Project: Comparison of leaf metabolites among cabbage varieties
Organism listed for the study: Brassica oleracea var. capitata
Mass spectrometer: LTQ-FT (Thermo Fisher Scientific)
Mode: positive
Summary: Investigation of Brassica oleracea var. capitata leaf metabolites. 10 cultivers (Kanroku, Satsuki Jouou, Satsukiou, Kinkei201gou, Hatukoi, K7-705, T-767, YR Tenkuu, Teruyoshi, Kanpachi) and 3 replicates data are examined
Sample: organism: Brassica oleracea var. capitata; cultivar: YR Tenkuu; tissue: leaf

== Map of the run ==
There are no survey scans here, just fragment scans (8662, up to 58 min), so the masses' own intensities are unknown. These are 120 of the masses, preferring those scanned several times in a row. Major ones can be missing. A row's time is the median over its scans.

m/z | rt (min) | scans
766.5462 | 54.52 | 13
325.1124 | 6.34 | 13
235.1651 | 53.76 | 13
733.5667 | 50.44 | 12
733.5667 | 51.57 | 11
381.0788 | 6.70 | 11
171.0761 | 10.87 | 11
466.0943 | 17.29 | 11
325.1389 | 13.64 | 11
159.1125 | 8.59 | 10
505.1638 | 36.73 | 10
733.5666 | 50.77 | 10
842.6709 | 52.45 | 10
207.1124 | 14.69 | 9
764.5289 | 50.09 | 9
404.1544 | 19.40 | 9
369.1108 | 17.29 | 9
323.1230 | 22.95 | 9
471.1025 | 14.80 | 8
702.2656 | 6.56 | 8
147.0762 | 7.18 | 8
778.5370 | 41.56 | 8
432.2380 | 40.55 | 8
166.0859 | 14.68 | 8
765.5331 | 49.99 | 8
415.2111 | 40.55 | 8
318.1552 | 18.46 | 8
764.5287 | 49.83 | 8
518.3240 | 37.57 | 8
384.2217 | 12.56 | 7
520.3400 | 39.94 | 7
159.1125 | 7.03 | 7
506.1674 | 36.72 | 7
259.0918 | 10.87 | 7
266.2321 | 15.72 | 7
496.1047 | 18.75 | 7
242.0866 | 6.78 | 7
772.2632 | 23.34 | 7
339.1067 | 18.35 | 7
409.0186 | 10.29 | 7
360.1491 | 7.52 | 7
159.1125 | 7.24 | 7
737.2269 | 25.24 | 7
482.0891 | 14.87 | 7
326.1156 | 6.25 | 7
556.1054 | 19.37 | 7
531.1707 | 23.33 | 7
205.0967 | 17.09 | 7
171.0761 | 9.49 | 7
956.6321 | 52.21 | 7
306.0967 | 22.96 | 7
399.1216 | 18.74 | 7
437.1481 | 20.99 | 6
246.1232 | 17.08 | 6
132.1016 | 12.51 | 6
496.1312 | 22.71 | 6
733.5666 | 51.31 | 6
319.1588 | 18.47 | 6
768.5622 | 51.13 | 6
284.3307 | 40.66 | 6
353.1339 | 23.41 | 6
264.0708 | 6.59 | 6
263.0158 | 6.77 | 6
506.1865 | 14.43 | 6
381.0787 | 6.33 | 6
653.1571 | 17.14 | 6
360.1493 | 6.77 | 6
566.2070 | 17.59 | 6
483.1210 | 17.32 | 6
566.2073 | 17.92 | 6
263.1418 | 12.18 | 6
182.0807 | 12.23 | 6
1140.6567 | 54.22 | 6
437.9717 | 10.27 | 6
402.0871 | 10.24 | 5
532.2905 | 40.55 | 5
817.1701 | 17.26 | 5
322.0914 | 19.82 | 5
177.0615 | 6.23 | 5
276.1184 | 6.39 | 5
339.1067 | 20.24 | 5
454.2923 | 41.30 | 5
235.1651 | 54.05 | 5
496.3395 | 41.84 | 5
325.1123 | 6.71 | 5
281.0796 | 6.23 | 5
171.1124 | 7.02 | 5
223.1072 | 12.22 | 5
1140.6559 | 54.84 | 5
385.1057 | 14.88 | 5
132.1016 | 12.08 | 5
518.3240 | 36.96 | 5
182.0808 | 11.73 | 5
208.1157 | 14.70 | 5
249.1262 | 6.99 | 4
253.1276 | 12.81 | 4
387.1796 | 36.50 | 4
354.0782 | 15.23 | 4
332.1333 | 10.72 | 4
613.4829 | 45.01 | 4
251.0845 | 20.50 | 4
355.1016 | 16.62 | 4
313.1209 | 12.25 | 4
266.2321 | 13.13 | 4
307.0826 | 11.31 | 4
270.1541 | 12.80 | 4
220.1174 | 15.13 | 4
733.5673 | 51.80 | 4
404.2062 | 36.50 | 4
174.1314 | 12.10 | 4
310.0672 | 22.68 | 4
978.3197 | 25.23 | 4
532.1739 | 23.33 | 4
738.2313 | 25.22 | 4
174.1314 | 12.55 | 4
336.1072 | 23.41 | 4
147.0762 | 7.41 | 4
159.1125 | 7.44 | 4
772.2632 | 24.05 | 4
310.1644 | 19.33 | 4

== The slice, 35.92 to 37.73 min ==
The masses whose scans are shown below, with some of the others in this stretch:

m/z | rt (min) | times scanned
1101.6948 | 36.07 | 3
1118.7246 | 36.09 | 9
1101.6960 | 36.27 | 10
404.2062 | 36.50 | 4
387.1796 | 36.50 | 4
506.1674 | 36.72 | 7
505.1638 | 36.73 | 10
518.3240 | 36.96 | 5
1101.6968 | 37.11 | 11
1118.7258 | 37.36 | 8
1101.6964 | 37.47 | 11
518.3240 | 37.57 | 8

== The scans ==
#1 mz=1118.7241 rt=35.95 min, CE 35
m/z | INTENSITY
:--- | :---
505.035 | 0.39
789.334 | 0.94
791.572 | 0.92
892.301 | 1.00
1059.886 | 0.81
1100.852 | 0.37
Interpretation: Ion formula probably C60H96N9O11+. This ion alone may not settle the call. Much of the strong signal is not assigned to this ion.

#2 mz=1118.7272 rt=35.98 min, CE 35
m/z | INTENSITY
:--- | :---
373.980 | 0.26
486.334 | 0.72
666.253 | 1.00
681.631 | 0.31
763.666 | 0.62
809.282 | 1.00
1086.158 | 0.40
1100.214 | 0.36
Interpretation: Ion formula probably C60H96N9O11+. This ion alone may not settle the call.

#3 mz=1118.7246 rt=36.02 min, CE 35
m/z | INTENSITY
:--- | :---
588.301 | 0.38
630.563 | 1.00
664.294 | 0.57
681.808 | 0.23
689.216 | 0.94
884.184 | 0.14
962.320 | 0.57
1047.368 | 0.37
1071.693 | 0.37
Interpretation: Ion formula probably C60H96N9O11+. This ion alone may not settle the call. Much of the strong signal is not assigned to this ion.

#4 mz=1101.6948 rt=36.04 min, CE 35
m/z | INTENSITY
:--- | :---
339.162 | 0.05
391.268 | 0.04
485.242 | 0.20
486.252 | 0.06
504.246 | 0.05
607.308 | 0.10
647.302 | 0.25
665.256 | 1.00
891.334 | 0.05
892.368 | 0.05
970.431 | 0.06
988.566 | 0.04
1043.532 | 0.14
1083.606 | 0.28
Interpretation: Tentatively Aureobasidin A, CCC(C)C1NC(=O)C2CCCN2C(=O)C(Cc2ccccc2)N(C)C(=O)C(Cc2ccccc2)NC(=O)C(C(C)C)N(C)C(=O)C(C(C)CC)OC(=O)C(C(C)(C)O)N(C)C(=O)C(CC(C)C)NC(=O)C(C(C)C)N(C)C1=O or a related isomer (C60H92N8O11, [M+H]+). Estimated probability 0.62.
Peak formulas, by exact mass:
665.256 = C32H37N6O10+

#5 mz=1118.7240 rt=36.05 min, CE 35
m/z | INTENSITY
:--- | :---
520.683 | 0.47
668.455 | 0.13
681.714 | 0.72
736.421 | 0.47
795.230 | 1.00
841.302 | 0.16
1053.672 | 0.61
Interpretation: Ion formula probably C60H96N9O11+. This ion alone may not settle the call.

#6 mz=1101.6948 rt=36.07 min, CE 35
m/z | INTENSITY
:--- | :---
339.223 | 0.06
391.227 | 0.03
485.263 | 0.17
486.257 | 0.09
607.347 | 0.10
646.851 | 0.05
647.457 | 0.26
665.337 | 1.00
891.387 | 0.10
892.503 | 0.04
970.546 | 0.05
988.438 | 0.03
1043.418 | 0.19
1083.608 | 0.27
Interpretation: Tentatively Aureobasidin A, CCC(C)C1NC(=O)C2CCCN2C(=O)C(Cc2ccccc2)N(C)C(=O)C(Cc2ccccc2)NC(=O)C(C(C)C)N(C)C(=O)C(C(C)CC)OC(=O)C(C(C)(C)O)N(C)C(=O)C(CC(C)C)NC(=O)C(C(C)C)N(C)C1=O or a related isomer (C60H92N8O11, [M+H]+). Estimated probability 0.56.
Peak formulas, by exact mass:
970.546 = C54H76N5O11+
892.503 = C48H70N5O11+

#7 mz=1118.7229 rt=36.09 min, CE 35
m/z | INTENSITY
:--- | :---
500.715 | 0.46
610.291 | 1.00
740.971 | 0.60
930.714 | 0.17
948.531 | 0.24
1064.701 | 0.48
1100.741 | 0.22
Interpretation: Ion formula probably C60H96N9O11+. This ion alone may not settle the call. Much of the strong signal is not assigned to this ion.

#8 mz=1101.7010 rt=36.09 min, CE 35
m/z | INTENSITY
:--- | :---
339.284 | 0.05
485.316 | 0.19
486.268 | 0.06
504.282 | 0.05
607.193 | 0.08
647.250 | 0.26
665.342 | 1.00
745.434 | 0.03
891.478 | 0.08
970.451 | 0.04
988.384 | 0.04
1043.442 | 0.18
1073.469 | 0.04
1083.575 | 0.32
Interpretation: Tentatively Aureobasidin A, CCC(C)C1NC(=O)C2CCCN2C(=O)C(Cc2ccccc2)N(C)C(=O)C(Cc2ccccc2)NC(=O)C(C(C)C)N(C)C(=O)C(C(C)CC)OC(=O)C(C(C)(C)O)N(C)C(=O)C(CC(C)C)NC(=O)C(C(C)C)N(C)C1=O or a related isomer (C60H92N8O11, [M+H]+). A better scan would help confirm this. Estimated probability 0.52.
Peak formulas, by exact mass:
891.478 = C47H67N6O11+

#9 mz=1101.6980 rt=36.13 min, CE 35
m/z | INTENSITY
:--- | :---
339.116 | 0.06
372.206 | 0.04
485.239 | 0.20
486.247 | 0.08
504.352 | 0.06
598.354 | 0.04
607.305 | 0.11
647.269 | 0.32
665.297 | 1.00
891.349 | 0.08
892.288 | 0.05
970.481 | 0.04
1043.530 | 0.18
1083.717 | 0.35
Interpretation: Tentatively Aureobasidin A, CCC(C)C1NC(=O)C2CCCN2C(=O)C(Cc2ccccc2)N(C)C(=O)C(Cc2ccccc2)NC(=O)C(C(C)C)N(C)C(=O)C(C(C)CC)OC(=O)C(C(C)(C)O)N(C)C(=O)C(CC(C)C)NC(=O)C(C(C)C)N(C)C1=O or a related isomer (C60H92N8O11, [M+H]+). Estimated probability 0.52. Likely class: Peptidomimetics. A better scan would help confirm this.

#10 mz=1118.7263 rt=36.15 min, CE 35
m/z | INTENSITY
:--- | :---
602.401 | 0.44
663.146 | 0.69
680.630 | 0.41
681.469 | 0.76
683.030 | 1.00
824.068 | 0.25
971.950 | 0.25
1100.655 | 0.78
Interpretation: Ion formula probably C60H96N9O11+. This ion alone may not settle the call. Much of the strong signal is not assigned to this ion.

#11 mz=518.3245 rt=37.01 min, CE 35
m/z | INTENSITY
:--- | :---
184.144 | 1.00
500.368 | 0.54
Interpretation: Ion formula probably C26H49NO7P+. A better scan would help confirm this. Much of the strong signal is not assigned to this ion.

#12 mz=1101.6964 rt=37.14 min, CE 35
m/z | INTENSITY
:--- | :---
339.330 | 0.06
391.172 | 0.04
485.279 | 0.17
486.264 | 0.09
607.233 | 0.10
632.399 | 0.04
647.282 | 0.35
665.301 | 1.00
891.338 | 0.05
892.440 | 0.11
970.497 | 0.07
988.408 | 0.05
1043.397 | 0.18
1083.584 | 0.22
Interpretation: Tentatively Aureobasidin A, CCC(C)C1NC(=O)C2CCCN2C(=O)C(Cc2ccccc2)N(C)C(=O)C(Cc2ccccc2)NC(=O)C(C(C)C)N(C)C(=O)C(C(C)CC)OC(=O)C(C(C)(C)O)N(C)C(=O)C(CC(C)C)NC(=O)C(C(C)C)N(C)C1=O or a related isomer (C60H92N8O11, [M+H]+). A better scan would help confirm this. Estimated probability 0.52.

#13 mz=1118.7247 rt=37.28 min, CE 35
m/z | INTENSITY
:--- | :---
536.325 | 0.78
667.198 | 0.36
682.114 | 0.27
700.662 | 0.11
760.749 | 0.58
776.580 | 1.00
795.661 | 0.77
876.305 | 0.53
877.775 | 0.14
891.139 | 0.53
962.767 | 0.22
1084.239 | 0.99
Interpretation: Ion formula probably C60H96N9O11+. This ion alone may not settle the call. Much of the strong signal is not assigned to this ion.

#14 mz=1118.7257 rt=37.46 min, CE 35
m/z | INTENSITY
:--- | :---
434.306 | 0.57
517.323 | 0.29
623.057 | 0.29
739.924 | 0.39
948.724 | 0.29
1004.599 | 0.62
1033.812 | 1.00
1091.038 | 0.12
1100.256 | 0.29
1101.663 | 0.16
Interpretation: Ion formula probably C60H96N9O11+. This ion alone may not settle the call. Much of the strong signal is not assigned to this ion.

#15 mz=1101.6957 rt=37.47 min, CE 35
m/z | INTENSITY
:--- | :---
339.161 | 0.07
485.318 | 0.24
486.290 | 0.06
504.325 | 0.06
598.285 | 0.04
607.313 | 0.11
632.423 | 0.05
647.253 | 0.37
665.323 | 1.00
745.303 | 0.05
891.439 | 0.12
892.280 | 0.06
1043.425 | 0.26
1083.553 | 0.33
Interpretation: Tentatively Aureobasidin A, CCC(C)C1NC(=O)C2CCCN2C(=O)C(Cc2ccccc2)N(C)C(=O)C(Cc2ccccc2)NC(=O)C(C(C)C)N(C)C(=O)C(C(C)CC)OC(=O)C(C(C)(C)O)N(C)C(=O)C(CC(C)C)NC(=O)C(C(C)C)N(C)C1=O or a related isomer (C60H92N8O11, [M+H]+). Estimated probability 0.56.
Peak formulas, by exact mass:
745.303 = C39H45N4O11+

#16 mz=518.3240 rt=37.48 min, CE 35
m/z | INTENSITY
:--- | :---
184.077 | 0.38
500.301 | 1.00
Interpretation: Ion formula probably C26H49NO7P+. A better scan would help confirm this. Much of the strong signal is not assigned to this ion.

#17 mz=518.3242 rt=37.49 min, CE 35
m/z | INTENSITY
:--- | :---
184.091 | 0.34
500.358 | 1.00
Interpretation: Ion formula probably C26H49NO7P+. A better scan would help confirm this. Much of the strong signal is not assigned to this ion.

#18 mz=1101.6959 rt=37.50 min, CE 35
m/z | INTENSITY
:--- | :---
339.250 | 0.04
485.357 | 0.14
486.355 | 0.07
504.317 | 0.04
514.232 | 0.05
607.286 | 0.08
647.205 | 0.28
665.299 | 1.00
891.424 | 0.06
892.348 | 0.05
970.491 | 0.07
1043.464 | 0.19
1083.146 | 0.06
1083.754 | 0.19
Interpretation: Tentatively Aureobasidin A, CCC(C)C1NC(=O)C2CCCN2C(=O)C(Cc2ccccc2)N(C)C(=O)C(Cc2ccccc2)NC(=O)C(C(C)C)N(C)C(=O)C(C(C)CC)OC(=O)C(C(C)(C)O)N(C)C(=O)C(CC(C)C)NC(=O)C(C(C)C)N(C)C1=O or a related isomer (C60H92N8O11, [M+H]+). A better scan would help confirm this. Estimated probability 0.52.
Peak formulas, by exact mass:
647.205 = C31H31N6O10+

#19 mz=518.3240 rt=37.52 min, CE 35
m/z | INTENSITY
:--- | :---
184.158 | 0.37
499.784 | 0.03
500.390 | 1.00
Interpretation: Ion formula probably C26H49NO7P+. A better scan would help confirm this. Much of the strong signal is not assigned to this ion.

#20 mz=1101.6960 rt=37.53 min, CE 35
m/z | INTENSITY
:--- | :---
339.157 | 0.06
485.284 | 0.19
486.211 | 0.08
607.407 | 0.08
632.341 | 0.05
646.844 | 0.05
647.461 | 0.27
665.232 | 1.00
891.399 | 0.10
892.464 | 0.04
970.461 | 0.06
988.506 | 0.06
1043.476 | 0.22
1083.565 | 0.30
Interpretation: Tentatively Aureobasidin A, CCC(C)C1NC(=O)C2CCCN2C(=O)C(Cc2ccccc2)N(C)C(=O)C(Cc2ccccc2)NC(=O)C(C(C)C)N(C)C(=O)C(C(C)CC)OC(=O)C(C(C)(C)O)N(C)C(=O)C(CC(C)C)NC(=O)C(C(C)C)N(C)C1=O or a related isomer (C60H92N8O11, [M+H]+). A better scan would help confirm this. Estimated probability 0.52.
Peak formulas, by exact mass:
665.232 = C30H33N8O10+

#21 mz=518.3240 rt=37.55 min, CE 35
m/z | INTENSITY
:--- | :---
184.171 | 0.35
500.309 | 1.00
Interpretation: Ion formula probably C26H49NO7P+. A better scan would help confirm this. Estimated probability 0.69.
Peak formulas, by exact mass:
500.309 = C26H47NO6P+ (H2O lost)
184.171 = C11H22NO+

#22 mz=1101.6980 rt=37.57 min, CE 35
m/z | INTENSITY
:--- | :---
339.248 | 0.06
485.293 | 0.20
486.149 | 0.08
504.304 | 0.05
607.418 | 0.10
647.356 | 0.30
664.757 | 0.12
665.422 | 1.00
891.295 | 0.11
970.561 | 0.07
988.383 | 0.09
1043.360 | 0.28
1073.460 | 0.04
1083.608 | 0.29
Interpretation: Tentatively Aureobasidin A, CCC(C)C1NC(=O)C2CCCN2C(=O)C(Cc2ccccc2)N(C)C(=O)C(Cc2ccccc2)NC(=O)C(C(C)C)N(C)C(=O)C(C(C)CC)OC(=O)C(C(C)(C)O)N(C)C(=O)C(CC(C)C)NC(=O)C(C(C)C)N(C)C1=O or a related isomer (C60H92N8O11, [M+H]+). A better scan would help confirm this. Estimated probability 0.52.

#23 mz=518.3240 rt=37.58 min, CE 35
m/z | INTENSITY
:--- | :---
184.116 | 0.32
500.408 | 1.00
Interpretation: Ion formula probably C26H49NO7P+. A better scan would help confirm this. Much of the strong signal is not assigned to this ion.

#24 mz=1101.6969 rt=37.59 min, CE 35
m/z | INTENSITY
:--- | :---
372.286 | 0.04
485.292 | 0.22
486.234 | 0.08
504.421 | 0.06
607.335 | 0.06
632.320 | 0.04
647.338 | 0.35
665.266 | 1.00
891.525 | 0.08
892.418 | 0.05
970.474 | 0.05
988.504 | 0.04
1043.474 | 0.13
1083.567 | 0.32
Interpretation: Tentatively Aureobasidin A, CCC(C)C1NC(=O)C2CCCN2C(=O)C(Cc2ccccc2)N(C)C(=O)C(Cc2ccccc2)NC(=O)C(C(C)C)N(C)C(=O)C(C(C)CC)OC(=O)C(C(C)(C)O)N(C)C(=O)C(CC(C)C)NC(=O)C(C(C)C)N(C)C1=O or a related isomer (C60H92N8O11, [M+H]+). Estimated probability 0.56.

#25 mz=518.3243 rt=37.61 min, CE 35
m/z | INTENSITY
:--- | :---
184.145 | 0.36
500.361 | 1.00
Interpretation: The ion is C26H49NO7P+. A better scan would help confirm this. Much of the strong signal is not assigned to this ion.

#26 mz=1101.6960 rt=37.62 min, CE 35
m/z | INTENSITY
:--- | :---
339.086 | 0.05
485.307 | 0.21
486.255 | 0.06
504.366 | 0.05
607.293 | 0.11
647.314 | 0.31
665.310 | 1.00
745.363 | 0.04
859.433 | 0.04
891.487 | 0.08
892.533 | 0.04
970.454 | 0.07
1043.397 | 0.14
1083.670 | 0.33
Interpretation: Tentatively Aureobasidin A, CCC(C)C1NC(=O)C2CCCN2C(=O)C(Cc2ccccc2)N(C)C(=O)C(Cc2ccccc2)NC(=O)C(C(C)C)N(C)C(=O)C(C(C)CC)OC(=O)C(C(C)(C)O)N(C)C(=O)C(CC(C)C)NC(=O)C(C(C)C)N(C)C1=O or a related isomer (C60H92N8O11, [M+H]+). Estimated probability 0.56.
Peak formulas, by exact mass:
891.487 = C47H67N6O11+

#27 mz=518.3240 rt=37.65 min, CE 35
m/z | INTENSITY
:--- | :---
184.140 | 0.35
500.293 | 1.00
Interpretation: The ion is C26H49NO7P+. A better scan would help confirm this. Estimated probability 0.96.

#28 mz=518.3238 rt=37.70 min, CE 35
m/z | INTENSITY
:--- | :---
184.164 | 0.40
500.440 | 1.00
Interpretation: The ion is C26H49NO7P+. A better scan would help confirm this. Much of the strong signal is not assigned to this ion.

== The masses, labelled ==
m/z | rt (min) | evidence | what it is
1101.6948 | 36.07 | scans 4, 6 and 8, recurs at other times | tentatively Aureobasidin A or an isomer, C60H92N8O11 [M+H]+ (perhaps background, or a peak's tail)
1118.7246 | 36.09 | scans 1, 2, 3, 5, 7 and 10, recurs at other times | tentatively C60H96N9O11+ (the spectrum may be mixed) (perhaps background, or a peak's tail)
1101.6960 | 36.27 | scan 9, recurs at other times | tentatively Aureobasidin A or an isomer, C60H92N8O11 [M+H]+ (perhaps background, or a peak's tail)
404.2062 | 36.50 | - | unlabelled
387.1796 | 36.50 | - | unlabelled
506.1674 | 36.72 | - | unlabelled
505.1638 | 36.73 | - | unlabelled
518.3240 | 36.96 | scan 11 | tentatively C26H49NO7P+ (the spectrum may be mixed)
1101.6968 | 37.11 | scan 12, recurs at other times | tentatively Aureobasidin A or an isomer, C60H92N8O11 [M+H]+ (perhaps background, or a peak's tail)
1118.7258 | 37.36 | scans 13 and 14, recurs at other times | tentatively C60H96N9O11+ (the spectrum may be mixed) (perhaps background, or a peak's tail)
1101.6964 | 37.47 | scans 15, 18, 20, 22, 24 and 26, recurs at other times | tentatively Aureobasidin A or an isomer, C60H92N8O11 [M+H]+ (perhaps background, or a peak's tail)
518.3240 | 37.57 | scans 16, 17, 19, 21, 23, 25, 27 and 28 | tentatively C26H49NO7P+ (the spectrum may be mixed)